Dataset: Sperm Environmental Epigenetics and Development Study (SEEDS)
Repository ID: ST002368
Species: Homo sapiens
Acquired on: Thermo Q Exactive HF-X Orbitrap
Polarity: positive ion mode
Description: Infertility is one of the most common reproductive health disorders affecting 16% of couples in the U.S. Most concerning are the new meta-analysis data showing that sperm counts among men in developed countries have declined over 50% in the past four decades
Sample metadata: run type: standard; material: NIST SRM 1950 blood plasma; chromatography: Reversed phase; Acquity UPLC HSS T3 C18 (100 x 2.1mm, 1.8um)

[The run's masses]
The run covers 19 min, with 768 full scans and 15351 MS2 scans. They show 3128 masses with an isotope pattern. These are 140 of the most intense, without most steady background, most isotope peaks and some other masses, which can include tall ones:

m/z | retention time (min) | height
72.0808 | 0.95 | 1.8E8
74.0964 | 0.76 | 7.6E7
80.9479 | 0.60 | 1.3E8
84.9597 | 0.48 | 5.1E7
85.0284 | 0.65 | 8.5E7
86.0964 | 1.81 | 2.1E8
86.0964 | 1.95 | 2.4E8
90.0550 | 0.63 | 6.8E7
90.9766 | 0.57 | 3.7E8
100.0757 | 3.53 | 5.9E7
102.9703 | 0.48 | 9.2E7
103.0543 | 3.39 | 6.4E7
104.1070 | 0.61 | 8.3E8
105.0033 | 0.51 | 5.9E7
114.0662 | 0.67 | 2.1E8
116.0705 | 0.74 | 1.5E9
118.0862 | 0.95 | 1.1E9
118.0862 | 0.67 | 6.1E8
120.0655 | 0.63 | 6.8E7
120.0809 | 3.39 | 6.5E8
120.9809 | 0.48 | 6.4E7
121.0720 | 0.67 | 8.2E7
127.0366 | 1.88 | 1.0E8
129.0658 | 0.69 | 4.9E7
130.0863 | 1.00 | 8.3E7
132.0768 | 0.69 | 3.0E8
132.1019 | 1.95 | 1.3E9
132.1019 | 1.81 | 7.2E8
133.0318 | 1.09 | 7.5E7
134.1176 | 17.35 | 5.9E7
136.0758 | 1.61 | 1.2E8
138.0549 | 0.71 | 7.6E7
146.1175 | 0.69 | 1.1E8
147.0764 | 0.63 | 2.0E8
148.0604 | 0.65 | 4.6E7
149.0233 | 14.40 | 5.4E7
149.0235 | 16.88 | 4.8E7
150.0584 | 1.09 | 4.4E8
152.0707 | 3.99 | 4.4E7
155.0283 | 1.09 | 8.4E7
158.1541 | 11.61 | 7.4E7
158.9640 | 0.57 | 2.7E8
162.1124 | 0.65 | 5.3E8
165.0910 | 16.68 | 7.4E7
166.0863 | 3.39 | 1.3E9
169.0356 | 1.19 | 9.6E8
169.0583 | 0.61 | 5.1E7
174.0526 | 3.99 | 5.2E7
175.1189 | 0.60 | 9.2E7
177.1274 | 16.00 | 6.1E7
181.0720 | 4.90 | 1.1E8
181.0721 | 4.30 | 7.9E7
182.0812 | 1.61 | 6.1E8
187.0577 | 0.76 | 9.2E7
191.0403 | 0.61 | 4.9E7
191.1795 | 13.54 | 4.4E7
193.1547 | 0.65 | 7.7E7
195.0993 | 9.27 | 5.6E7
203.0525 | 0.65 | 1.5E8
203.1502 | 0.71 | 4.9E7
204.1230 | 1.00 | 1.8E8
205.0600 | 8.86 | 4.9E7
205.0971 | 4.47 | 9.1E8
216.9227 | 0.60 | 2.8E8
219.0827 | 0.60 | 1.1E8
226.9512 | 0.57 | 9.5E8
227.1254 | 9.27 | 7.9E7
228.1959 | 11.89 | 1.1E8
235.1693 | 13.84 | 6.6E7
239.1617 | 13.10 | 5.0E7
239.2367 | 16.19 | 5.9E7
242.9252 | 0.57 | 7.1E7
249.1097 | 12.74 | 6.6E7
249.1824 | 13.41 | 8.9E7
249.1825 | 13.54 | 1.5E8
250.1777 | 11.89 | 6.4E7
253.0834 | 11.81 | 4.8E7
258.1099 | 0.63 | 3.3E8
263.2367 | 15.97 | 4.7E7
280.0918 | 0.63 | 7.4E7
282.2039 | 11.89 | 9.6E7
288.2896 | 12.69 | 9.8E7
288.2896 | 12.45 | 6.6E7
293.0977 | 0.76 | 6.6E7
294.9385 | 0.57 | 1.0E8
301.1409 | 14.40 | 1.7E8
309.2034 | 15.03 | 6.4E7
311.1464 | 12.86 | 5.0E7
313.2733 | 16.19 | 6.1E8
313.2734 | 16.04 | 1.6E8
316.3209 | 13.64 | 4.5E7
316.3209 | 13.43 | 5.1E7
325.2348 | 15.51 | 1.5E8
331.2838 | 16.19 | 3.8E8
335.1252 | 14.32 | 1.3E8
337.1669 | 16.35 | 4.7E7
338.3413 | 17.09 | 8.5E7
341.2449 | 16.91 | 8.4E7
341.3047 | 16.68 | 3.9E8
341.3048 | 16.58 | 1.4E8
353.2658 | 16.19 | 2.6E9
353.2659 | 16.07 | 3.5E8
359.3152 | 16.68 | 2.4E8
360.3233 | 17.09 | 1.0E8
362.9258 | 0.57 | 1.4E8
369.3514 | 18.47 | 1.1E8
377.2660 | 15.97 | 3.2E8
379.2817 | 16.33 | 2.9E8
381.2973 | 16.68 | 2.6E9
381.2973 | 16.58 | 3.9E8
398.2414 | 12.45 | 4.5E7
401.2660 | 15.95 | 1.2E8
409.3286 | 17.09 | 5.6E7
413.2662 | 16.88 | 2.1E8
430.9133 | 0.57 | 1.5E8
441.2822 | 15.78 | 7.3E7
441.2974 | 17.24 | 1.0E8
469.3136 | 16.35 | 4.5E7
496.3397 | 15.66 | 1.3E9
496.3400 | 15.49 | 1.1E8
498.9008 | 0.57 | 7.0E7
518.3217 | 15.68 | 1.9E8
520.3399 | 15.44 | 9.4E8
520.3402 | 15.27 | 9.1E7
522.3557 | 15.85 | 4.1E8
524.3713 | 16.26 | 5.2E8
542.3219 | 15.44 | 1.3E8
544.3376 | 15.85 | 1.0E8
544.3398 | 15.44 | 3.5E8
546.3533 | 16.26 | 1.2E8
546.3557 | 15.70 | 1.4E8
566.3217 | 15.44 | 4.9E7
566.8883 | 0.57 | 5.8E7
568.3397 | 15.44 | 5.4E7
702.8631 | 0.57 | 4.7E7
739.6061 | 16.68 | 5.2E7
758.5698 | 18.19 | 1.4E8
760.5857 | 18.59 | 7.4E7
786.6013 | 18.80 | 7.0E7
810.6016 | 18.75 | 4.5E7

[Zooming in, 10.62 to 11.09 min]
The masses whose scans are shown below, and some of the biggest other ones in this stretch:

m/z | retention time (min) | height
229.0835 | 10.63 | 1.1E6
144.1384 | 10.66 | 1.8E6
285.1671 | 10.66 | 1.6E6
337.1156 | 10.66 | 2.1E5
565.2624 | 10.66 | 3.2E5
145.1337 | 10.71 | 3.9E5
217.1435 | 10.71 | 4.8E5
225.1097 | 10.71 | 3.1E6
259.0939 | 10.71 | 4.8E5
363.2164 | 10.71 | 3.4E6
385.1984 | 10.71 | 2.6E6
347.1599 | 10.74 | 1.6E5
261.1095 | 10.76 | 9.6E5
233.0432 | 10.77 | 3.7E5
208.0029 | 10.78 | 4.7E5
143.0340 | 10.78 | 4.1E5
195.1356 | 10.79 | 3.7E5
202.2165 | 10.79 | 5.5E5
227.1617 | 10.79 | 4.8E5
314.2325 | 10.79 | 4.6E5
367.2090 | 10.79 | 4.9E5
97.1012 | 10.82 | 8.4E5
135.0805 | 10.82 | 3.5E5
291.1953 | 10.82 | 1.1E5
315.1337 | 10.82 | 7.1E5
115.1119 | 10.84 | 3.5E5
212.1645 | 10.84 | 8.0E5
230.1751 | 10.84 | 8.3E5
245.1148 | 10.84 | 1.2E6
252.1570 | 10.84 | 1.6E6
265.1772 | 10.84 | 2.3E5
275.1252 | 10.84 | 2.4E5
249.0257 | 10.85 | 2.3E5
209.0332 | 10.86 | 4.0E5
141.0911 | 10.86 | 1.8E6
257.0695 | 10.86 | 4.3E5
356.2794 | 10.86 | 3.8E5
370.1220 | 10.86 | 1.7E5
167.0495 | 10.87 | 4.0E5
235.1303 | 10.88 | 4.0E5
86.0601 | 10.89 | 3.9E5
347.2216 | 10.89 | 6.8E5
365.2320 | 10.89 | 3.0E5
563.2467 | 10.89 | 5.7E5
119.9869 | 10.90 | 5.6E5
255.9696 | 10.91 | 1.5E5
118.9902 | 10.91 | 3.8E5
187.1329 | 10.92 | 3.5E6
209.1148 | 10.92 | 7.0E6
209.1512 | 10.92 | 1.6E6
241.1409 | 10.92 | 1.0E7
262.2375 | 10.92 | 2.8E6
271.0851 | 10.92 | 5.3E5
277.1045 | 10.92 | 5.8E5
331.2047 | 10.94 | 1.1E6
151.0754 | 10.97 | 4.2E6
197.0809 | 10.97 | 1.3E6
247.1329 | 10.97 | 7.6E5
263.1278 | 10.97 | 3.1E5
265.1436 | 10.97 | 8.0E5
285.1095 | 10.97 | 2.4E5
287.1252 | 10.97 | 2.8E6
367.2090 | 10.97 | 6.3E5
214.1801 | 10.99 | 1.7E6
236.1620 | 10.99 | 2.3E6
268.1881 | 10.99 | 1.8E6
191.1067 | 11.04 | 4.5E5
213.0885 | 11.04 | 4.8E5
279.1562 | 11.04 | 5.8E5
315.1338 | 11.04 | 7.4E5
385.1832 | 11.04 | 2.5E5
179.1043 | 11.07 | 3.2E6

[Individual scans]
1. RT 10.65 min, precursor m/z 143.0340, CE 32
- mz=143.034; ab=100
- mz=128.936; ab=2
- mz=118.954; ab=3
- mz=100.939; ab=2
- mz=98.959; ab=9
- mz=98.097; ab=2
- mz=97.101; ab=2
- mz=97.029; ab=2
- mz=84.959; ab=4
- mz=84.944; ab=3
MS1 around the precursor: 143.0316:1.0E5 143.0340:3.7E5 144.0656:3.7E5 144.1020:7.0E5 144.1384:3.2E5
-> Reads as inorganic or metal-containing ion. The spectrum may be mixed.

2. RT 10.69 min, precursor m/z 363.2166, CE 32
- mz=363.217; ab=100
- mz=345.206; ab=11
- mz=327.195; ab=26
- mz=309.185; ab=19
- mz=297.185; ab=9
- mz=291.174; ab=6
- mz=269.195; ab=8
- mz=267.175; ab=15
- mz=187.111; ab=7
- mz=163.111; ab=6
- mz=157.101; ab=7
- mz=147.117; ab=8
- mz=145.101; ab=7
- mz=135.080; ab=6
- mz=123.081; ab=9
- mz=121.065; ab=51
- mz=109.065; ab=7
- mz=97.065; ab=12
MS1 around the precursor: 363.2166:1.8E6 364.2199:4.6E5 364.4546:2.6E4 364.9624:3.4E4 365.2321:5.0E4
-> [M+H]+, C21H30O5, C12CCC(O)(C(=O)CO)C1(C)CC(O)C1C2CCC2=CC(=O)CCC21C, Hydrocortisone [level 2]. Belongs to Lipids and lipid-like molecules / Steroids and steroid derivatives.
Assigned peaks: 97.065 C6H9O+ | 109.065 C7H9O+ | 121.065 C8H9O+ | 123.081 C8H11O+ | 135.080 C9H11O+ | 145.101 C11H13+ | 147.117 C11H15+ | 157.101 C12H13+ | 163.111 C11H15O+ | 187.111 C13H15O+ | 267.175 C19H23O+ | 291.174 C21H23O+ | 297.185 C20H25O2+ | 309.185 C21H25O2+ (loss of 3 H2O) | 327.195 C21H27O3+ (loss of 2 H2O) | 345.206 C21H29O4+ (loss of H2O) | 363.217 C21H31O5+ (precursor)

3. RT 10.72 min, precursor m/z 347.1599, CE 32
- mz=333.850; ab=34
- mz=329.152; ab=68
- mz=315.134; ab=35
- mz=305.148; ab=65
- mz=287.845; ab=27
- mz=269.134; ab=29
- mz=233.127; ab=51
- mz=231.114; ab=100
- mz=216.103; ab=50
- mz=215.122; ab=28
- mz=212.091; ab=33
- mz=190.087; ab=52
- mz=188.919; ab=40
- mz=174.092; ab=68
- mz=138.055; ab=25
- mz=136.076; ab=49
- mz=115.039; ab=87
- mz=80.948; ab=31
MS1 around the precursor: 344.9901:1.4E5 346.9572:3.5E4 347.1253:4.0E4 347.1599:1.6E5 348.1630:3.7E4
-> Losses from the precursor: CH4O to 315.134. Fragments with one fitting formula: 138.055 C7H8NO2+, 136.076 C8H10NO+, 115.039 C5H7O3+. Commonly read as 136.076 (tyrosine immonium), though other structures fit. Formula: undetermined. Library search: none.

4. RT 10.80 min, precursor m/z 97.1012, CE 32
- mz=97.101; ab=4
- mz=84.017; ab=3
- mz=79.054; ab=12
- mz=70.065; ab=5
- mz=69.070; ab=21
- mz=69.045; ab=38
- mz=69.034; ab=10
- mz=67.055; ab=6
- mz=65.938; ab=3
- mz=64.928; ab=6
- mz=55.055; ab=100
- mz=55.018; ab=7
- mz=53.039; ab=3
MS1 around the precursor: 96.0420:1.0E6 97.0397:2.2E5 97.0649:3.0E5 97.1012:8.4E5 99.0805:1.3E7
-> The ion is C7H13+.
Assigned peaks: 55.055 C4H7+ (loss of C3H6) | 67.055 C5H7+ (loss of C2H6) | 69.070 C5H9+ (loss of C2H4) | 97.101 C7H13+ (precursor)

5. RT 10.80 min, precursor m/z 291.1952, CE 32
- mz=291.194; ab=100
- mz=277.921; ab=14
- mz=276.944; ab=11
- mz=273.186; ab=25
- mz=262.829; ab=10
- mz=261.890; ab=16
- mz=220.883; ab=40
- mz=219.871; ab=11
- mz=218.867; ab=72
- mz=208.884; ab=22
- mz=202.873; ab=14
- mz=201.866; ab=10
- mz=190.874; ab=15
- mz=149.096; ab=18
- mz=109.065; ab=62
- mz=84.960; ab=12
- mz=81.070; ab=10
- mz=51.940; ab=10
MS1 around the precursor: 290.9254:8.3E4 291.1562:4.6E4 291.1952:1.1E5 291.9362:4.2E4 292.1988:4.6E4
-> Reads as inorganic or metal-containing ion. The spectrum may be mixed.

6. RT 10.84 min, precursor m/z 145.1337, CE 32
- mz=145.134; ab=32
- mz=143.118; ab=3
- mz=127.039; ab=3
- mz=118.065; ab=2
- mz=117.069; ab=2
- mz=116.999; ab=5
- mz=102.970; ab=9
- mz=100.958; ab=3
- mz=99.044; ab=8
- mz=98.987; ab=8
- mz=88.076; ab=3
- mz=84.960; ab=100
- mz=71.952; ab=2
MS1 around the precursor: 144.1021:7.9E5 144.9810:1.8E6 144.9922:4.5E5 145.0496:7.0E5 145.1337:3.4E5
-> Best ion formula, uncertain: C7H17N2O+. Much of the strong signal is not assigned to this ion. The spectrum may be mixed.

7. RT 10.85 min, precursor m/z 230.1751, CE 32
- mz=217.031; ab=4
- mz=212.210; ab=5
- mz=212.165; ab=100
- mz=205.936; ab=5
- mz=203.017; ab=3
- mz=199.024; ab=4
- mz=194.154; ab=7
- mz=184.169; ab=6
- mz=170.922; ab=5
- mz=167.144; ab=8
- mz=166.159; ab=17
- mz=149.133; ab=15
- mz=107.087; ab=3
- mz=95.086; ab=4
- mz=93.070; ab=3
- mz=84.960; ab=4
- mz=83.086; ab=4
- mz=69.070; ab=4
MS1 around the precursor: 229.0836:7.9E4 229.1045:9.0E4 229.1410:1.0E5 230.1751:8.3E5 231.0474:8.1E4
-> C12H24NO3+; most likely C12H23NO3 as [M+H]+. No structure assigned. Class: Fatty Acyls.
Possible structures for C12H23NO3 [M+H]+ (probability): 0.21 12-amino-12-oxododecanoic acid, NC(=O)CCCCCCCCCCC(=O)O (in silico) | 0.79 not listed
Assigned peaks: 83.086 C6H11+ | 149.133 C11H17+ | 166.159 C11H20N+ (loss of CH2O2 + H2O) | 184.169 C11H22NO+ (loss of CH2O2) | 194.154 C12H20NO+ (loss of 2 H2O) | 212.165 C12H22NO2+ (loss of H2O)

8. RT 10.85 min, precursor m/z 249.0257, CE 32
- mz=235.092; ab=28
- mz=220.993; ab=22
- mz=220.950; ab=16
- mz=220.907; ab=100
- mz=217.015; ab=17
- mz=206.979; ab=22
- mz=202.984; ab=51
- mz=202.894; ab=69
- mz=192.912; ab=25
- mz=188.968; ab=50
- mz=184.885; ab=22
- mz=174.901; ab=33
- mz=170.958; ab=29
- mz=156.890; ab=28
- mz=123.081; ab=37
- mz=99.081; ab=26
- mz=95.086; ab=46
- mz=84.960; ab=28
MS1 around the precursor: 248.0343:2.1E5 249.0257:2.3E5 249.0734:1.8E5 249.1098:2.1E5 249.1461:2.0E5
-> Reads as inorganic or metal-containing ion. The spectrum may be mixed.

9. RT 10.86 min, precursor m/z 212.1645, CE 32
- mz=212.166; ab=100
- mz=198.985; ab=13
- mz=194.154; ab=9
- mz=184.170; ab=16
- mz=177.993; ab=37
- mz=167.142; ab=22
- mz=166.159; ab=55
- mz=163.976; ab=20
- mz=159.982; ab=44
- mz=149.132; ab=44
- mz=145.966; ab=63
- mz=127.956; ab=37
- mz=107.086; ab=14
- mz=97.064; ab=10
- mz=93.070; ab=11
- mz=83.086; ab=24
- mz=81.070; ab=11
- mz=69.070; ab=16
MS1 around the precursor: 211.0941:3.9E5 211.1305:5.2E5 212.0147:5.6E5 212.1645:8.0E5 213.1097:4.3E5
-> Appears at about the same time as scan 7, and the two masses fit one molecule, C12H23NO3, as [M+H]+ there and [M+H-H2O]+ here. Without that clue: Losses from the precursor: H2O to 194.154, CO to 184.170, CH3NO to 167.142, CH2O2 to 166.159. Fragments with one fitting formula: 166.159 C11H20N+, 149.132 C11H17+, 107.086 C8H11+, 93.070 C7H9+, 83.086 C6H11+, 81.070 C6H9+, 69.070 C5H9+. Formula: undetermined. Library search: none.

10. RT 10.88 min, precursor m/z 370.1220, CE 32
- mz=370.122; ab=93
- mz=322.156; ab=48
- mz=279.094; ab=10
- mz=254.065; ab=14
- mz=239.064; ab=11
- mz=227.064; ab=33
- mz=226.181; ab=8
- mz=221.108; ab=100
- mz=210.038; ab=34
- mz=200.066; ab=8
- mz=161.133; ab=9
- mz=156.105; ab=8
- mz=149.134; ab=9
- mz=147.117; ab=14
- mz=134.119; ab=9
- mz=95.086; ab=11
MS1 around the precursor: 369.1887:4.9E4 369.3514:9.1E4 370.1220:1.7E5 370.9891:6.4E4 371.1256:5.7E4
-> C19H20N3O3S+; most likely C19H19N3O3S as [M+H]+. No structure assigned.
Possible structures for C19H19N3O3S [M+H]+ (probability): 0.19 O=C(O)C[N+]1([O-])CCN(C2=Nc3ccccc3Sc3ccccc32)CC1 (in silico) | 0.81 not listed
Assigned peaks: 95.086 C7H11+ | 147.117 C11H15+ | 210.038 C13H8NS+ | 221.108 C15H13N2+ | 227.064 C13H11N2S+ | 239.064 C14H11N2S+ | 254.065 C15H12NOS+ | 322.156 C19H20N3O2+ (loss of OS) | 370.122 C19H20N3O3S+ (precursor)

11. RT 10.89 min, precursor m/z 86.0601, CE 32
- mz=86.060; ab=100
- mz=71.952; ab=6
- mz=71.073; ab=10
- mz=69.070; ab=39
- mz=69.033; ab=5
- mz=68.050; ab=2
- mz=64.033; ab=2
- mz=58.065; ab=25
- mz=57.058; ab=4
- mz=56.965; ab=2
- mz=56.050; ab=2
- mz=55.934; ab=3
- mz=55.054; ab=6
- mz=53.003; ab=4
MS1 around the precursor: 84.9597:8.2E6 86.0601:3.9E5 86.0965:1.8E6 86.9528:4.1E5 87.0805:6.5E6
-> C4H8NO+; most likely C4H7NO as [M+H]+. No structure assigned. The spectrum may be mixed.

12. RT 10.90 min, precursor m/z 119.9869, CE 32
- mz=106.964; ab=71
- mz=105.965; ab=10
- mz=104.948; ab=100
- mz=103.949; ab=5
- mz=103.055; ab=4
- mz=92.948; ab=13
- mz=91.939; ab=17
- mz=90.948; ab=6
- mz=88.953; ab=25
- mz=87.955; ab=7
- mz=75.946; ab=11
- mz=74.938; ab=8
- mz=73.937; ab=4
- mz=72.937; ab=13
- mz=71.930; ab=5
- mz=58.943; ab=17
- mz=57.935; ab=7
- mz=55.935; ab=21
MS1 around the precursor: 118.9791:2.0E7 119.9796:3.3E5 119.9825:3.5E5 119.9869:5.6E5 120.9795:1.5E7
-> Reads as inorganic or metal-containing ion. The spectrum may be mixed.

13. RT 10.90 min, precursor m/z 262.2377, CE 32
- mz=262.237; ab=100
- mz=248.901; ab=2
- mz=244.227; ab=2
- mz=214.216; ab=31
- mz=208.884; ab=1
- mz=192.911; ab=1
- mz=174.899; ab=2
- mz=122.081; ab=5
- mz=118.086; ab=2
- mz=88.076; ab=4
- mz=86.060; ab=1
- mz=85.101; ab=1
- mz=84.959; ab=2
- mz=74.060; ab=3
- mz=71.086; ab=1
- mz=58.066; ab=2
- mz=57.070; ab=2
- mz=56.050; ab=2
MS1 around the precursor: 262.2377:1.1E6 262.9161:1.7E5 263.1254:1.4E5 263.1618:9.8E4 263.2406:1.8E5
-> The ion is C14H32NO3+.
Assigned peaks: 56.050 C3H6N+ | 57.070 C4H9+ | 58.066 C3H8N+ | 74.060 C3H8NO+ | 88.076 C4H10NO+ | 118.086 C5H12NO2+ | 122.081 C4H12NO3+ | 214.216 C13H28NO+ (loss of CH4O2) | 244.227 C14H30NO2+ (loss of H2O) | 262.237 C14H32NO3+ (precursor)

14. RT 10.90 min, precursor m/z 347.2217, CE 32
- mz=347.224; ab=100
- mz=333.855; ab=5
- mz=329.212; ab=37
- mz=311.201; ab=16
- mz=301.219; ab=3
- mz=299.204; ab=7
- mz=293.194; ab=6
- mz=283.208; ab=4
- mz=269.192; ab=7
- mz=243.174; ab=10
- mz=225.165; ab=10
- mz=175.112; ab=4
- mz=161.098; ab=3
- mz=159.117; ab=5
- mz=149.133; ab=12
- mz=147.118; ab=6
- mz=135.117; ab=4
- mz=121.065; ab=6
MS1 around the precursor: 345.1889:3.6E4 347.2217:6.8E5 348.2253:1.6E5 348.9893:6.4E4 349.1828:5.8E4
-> Losses from the precursor: H2O to 329.212, 2 H2O to 311.201. Ranked ion formulas (unconfirmed): C21H31O4+, score 0.96. If right, neutral C21H30O4, [M+H]+. If C21H31O4+: assigned ions: 329.212 C21H29O3+, 311.201 C21H27O2+, 243.174 C17H23O+, 175.112 C12H15O+, 159.117 C12H15+, 149.133 C11H17+, 147.118 C11H15+, 135.117 C10H15+, 121.065 C8H9O+. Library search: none.

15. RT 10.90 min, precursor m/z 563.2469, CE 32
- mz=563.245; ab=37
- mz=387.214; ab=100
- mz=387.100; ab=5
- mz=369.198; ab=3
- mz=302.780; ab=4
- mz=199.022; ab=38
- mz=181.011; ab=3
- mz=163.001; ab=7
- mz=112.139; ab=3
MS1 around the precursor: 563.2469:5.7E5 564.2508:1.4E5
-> C27H40NaO11+; most likely C27H40O11 as [M+Na]+. No structure assigned.
Possible structures for C27H40O11 [M+Na]+ (probability): 0.16 Tetrahydroaldosterone-3-glucuronide, CC12CCC(OC3OC(C(=O)O)C(O)C(O)C3O)CC1CCC1C2C2CC3(C(O)O2)C(C(=O)CO)CCC13 | 0.12 CC12CCC(O)CC1CCC1C2C(=O)CC2(C)C1CCC2(O)C(=O)COC1OC(C(=O)O)C(O)C(O)C1O | 0.72 not listed
Assigned peaks: 163.001 C6H4NaO4+ | 199.022 C6H8NaO6+ | 387.214 C21H32NaO5+ | 563.245 C27H40NaO11+ (precursor)

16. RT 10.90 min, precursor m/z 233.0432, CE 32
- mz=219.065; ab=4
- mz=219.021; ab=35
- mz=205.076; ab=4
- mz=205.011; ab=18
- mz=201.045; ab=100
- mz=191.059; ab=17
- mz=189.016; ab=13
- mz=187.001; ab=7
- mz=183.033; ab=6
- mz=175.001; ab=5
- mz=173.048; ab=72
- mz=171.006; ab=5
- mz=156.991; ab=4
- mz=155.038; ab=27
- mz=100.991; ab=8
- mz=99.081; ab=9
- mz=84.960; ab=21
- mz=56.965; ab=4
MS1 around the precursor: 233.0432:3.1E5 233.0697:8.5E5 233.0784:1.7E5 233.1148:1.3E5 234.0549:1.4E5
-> Formula: undetermined. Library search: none. The spectrum may be mixed.

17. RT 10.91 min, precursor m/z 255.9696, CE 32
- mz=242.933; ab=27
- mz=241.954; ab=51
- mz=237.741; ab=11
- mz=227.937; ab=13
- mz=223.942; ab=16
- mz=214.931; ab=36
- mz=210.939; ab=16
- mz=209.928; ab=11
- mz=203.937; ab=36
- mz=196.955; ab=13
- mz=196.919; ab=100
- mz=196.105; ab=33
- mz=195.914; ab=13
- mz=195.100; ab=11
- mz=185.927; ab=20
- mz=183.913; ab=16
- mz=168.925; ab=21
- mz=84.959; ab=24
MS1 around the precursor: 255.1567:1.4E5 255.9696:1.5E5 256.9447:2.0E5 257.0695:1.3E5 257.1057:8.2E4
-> Reads as inorganic or metal-containing ion.

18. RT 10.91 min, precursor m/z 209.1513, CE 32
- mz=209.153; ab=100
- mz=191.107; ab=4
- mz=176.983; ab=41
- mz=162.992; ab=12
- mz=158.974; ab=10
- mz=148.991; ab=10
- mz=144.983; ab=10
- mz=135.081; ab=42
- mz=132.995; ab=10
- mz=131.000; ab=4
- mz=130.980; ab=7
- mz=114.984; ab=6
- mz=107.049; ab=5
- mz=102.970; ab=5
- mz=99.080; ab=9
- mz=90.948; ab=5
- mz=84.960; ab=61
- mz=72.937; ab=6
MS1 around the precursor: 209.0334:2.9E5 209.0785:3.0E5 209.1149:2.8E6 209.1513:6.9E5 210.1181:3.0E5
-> Fragments with one fitting formula: 135.081 C9H11O+. Formula: undetermined. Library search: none. The spectrum may be mixed.

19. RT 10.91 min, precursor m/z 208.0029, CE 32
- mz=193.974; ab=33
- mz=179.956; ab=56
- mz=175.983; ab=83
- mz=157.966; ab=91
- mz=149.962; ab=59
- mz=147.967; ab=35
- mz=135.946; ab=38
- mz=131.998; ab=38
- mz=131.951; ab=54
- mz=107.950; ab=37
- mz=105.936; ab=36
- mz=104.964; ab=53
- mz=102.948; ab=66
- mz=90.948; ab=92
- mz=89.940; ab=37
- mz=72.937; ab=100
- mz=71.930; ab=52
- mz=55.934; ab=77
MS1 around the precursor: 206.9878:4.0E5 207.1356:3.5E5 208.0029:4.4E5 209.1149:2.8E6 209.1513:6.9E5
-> Reads as inorganic or metal-containing ion.

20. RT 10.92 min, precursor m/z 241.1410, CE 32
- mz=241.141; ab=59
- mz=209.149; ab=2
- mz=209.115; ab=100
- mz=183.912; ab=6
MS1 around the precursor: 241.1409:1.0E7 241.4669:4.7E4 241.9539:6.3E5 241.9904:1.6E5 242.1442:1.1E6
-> Best ion formula, uncertain: C11H22NaO4+. A better scan would help confirm this.
Assigned peaks: 209.115 C10H18NaO3+ (loss of CH4O) | 241.141 C11H22NaO4+ (precursor)

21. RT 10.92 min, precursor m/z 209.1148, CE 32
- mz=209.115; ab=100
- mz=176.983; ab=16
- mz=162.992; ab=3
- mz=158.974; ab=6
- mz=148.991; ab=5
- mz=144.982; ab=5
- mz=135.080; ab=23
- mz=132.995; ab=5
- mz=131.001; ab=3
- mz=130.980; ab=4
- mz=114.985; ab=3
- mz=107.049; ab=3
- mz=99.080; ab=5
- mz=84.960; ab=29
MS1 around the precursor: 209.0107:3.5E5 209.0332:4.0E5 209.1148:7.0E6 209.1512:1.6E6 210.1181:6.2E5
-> Elutes with scan 20, whose fragments include this mass, so it may be a piece broken off in the ion source. From this scan alone: The ion is C10H18NaO3+. This ion alone may not settle the call.

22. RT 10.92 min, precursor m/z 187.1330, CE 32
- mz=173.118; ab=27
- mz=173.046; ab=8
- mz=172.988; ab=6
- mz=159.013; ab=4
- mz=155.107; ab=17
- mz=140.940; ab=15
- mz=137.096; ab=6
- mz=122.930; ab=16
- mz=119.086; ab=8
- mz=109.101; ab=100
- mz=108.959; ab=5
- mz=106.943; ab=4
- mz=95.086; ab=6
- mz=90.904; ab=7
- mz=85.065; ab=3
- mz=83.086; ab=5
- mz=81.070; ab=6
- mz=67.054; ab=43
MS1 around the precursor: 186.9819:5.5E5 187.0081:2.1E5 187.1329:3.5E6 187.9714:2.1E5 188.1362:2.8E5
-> C10H19O3+; most likely C10H18O3 as [M+H]+. No structure assigned.
Possible structures for C10H18O3 [M+H]+ (probability): 0.18 Methyl 9-oxononanoate, COC(=O)CCCCCCCC=O | 0.07 methyl 8-oxononanoate, COC(=O)CCCCCCC(C)=O | 0.75 not listed
Assigned peaks: 67.054 C5H7+ | 81.070 C6H9+ | 83.086 C6H11+ | 95.086 C7H11+ (loss of C3H8O3) | 109.101 C8H13+ (loss of C2H6O3) | 119.086 C9H11+ | 137.096 C9H13O+ | 155.107 C9H15O2+ (loss of CH4O) | 173.118 C9H17O3+ (loss of CH2)

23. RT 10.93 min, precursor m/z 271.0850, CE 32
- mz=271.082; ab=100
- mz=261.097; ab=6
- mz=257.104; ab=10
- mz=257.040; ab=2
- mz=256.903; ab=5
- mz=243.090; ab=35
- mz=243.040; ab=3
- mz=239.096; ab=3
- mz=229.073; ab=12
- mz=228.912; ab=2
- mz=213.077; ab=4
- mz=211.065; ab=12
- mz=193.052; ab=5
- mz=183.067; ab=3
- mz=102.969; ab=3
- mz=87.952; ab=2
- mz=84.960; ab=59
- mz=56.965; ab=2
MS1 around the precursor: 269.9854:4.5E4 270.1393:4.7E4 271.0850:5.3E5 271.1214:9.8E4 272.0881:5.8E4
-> Probably not a sample metabolite as such: calcium adduct ion, CaC11H19O5+.

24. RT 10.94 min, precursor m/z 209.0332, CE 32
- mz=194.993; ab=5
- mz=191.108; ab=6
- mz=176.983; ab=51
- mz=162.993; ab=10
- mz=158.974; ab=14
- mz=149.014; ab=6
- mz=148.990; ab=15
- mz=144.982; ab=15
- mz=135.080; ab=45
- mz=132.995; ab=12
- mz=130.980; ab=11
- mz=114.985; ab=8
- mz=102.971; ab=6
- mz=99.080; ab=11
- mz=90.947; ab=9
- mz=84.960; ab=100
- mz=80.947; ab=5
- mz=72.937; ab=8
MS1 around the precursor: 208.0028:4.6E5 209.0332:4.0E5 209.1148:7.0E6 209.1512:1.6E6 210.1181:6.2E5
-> Reads as inorganic or metal-containing ion. The spectrum may be mixed.

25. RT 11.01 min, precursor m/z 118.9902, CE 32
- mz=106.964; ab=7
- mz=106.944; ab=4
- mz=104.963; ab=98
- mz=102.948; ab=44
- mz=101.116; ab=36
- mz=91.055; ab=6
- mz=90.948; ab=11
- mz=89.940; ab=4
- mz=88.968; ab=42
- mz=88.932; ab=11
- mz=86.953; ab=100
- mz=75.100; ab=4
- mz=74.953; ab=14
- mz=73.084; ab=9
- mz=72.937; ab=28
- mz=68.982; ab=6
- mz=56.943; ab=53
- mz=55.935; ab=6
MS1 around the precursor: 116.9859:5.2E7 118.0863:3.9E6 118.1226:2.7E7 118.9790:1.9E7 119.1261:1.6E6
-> Reads as inorganic or metal-containing ion. The spectrum may be mixed.

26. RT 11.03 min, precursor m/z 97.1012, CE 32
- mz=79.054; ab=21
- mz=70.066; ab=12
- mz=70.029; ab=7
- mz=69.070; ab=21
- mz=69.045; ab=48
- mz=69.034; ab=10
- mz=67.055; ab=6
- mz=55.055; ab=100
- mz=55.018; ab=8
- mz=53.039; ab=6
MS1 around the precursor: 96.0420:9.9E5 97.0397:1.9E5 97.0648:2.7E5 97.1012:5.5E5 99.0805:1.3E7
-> Losses from the precursor: C3H6 to 55.055. Fragments with one fitting formula: 69.070 C5H9+, 67.055 C5H7+, 55.055 C4H7+. Formula: undetermined. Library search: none. The spectrum may be mixed.

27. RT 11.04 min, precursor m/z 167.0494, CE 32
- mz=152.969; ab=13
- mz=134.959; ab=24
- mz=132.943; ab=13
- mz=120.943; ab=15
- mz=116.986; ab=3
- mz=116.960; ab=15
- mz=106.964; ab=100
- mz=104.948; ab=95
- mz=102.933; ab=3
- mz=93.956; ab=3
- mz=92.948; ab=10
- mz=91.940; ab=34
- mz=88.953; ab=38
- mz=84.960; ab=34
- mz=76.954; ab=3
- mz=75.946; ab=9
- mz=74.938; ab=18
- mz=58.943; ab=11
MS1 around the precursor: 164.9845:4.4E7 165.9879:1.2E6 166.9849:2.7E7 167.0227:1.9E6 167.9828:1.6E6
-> Reads as inorganic or metal-containing ion. The spectrum may be mixed.

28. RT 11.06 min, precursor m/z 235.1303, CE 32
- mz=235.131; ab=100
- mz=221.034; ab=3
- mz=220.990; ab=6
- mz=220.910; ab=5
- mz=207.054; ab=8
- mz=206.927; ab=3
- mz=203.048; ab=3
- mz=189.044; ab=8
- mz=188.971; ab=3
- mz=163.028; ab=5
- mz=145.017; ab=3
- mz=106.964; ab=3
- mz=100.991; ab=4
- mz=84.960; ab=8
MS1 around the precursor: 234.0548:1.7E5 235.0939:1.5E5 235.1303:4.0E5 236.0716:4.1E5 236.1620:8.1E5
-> The ion is C12H20NaO3+. This ion alone may not settle the call. The spectrum may be mixed.

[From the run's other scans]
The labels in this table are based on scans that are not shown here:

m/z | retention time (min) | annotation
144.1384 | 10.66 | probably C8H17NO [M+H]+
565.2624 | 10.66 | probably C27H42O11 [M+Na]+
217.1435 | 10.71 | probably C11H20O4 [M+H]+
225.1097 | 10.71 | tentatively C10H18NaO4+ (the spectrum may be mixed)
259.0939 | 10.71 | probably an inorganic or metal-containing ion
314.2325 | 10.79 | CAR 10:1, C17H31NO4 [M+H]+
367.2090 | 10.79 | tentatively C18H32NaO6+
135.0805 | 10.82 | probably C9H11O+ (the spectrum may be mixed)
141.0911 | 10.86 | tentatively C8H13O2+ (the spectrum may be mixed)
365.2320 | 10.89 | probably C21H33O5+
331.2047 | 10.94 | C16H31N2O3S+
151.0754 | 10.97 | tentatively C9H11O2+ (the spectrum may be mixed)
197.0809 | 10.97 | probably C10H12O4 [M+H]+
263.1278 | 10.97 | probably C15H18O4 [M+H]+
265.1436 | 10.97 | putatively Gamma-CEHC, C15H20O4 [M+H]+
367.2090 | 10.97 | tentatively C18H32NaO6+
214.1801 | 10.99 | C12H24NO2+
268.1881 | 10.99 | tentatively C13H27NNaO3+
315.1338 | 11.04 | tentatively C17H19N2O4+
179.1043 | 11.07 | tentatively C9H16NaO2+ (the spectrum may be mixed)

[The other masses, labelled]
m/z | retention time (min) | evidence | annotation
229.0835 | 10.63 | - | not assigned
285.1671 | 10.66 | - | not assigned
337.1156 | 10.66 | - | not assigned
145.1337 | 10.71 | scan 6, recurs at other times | tentatively C7H17N2O+ (the spectrum may be mixed) (perhaps background, or a peak's tail)
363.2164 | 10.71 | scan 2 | putatively Hydrocortisone, C21H30O5 [M+H]+
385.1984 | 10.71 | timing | probably [M+Na]+ of the molecule that gives 363.2164 (putatively Hydrocortisone)
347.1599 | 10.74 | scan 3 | not assigned
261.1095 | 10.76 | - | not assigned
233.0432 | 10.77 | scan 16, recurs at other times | not assigned (perhaps background, or a peak's tail)
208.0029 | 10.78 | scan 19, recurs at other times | probably an inorganic or metal-containing ion (perhaps background, or a peak's tail)
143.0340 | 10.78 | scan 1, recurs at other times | probably an inorganic or metal-containing ion (perhaps background, or a peak's tail)
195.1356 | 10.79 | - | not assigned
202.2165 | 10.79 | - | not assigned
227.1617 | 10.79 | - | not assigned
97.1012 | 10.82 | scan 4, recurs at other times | C7H13+ (perhaps background, or a peak's tail)
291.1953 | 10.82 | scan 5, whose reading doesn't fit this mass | not assigned
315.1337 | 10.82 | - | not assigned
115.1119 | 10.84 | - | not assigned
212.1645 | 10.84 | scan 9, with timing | probably [M+H-H2O]+ of the molecule that gives 230.1751 (C12H23NO3)
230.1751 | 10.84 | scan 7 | probably C12H23NO3 [M+H]+
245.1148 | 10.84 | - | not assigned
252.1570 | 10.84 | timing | probably [M+Na]+ of the molecule that gives 230.1751 (C12H23NO3)
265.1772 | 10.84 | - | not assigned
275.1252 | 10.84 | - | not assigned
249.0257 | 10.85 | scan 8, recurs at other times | probably an inorganic or metal-containing ion (perhaps background, or a peak's tail)
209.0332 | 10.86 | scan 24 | probably an inorganic or metal-containing ion
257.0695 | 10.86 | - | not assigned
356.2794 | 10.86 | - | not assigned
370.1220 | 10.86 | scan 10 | probably C19H19N3O3S [M+H]+
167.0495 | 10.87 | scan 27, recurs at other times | probably an inorganic or metal-containing ion (perhaps background, or a peak's tail)
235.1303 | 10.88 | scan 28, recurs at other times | probably C12H20NaO3+ (the spectrum may be mixed) (perhaps background, or a peak's tail)
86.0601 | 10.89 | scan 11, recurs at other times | probably C4H7NO [M+H]+ (the spectrum may be mixed) (perhaps background, or a peak's tail)
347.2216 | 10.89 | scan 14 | not assigned
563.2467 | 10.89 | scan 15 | probably C27H40O11 [M+Na]+
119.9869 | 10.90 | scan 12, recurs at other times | probably an inorganic or metal-containing ion (perhaps background, or a peak's tail)
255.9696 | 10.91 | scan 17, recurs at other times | probably an inorganic or metal-containing ion (perhaps background, or a peak's tail)
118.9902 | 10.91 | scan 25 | probably an inorganic or metal-containing ion
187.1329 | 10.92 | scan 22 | probably C10H18O3 [M+H]+
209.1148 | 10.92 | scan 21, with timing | probably [M+Na]+ of the molecule that gives 187.1329 (C10H18O3)
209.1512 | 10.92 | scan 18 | not assigned
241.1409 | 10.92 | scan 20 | tentatively C11H22NaO4+
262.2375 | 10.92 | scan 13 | C14H32NO3+
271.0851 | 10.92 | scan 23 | probably a calcium adduct ion
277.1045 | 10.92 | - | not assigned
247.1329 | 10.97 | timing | probably [M+H-H2O]+ of the molecule that gives 265.1436 (putatively Gamma-CEHC)
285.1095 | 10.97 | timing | probably [M+Na]+ of the molecule that gives 263.1278 (C15H18O4)
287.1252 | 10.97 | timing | probably [M+Na]+ of the molecule that gives 265.1436 (putatively Gamma-CEHC)
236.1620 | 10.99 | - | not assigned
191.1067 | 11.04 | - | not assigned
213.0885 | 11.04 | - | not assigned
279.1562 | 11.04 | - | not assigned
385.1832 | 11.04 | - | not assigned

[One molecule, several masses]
- At 10.71 min, 2 masses probably come from one molecule, putatively Hydrocortisone (C21H30O5): 363.2164 [M+H]+ and 385.1984 [M+Na]+.
- At 10.84 min, 3 masses probably come from one molecule, C12H23NO3: 230.1751 [M+H]+, 252.1570 [M+Na]+ and 212.1645 [M+H-H2O]+.
- At 10.92 min, 2 masses probably come from one molecule, C10H18O3: 187.1329 [M+H]+ and 209.1148 [M+Na]+.
- At 10.97 min, 3 masses probably come from one molecule, putatively Gamma-CEHC (C15H20O4): 265.1436 [M+H]+, 287.1252 [M+Na]+ and 247.1329 [M+H-H2O]+.
- At 10.97 min, 2 masses probably come from one molecule, C15H18O4: 263.1278 [M+H]+ and 285.1095 [M+Na]+.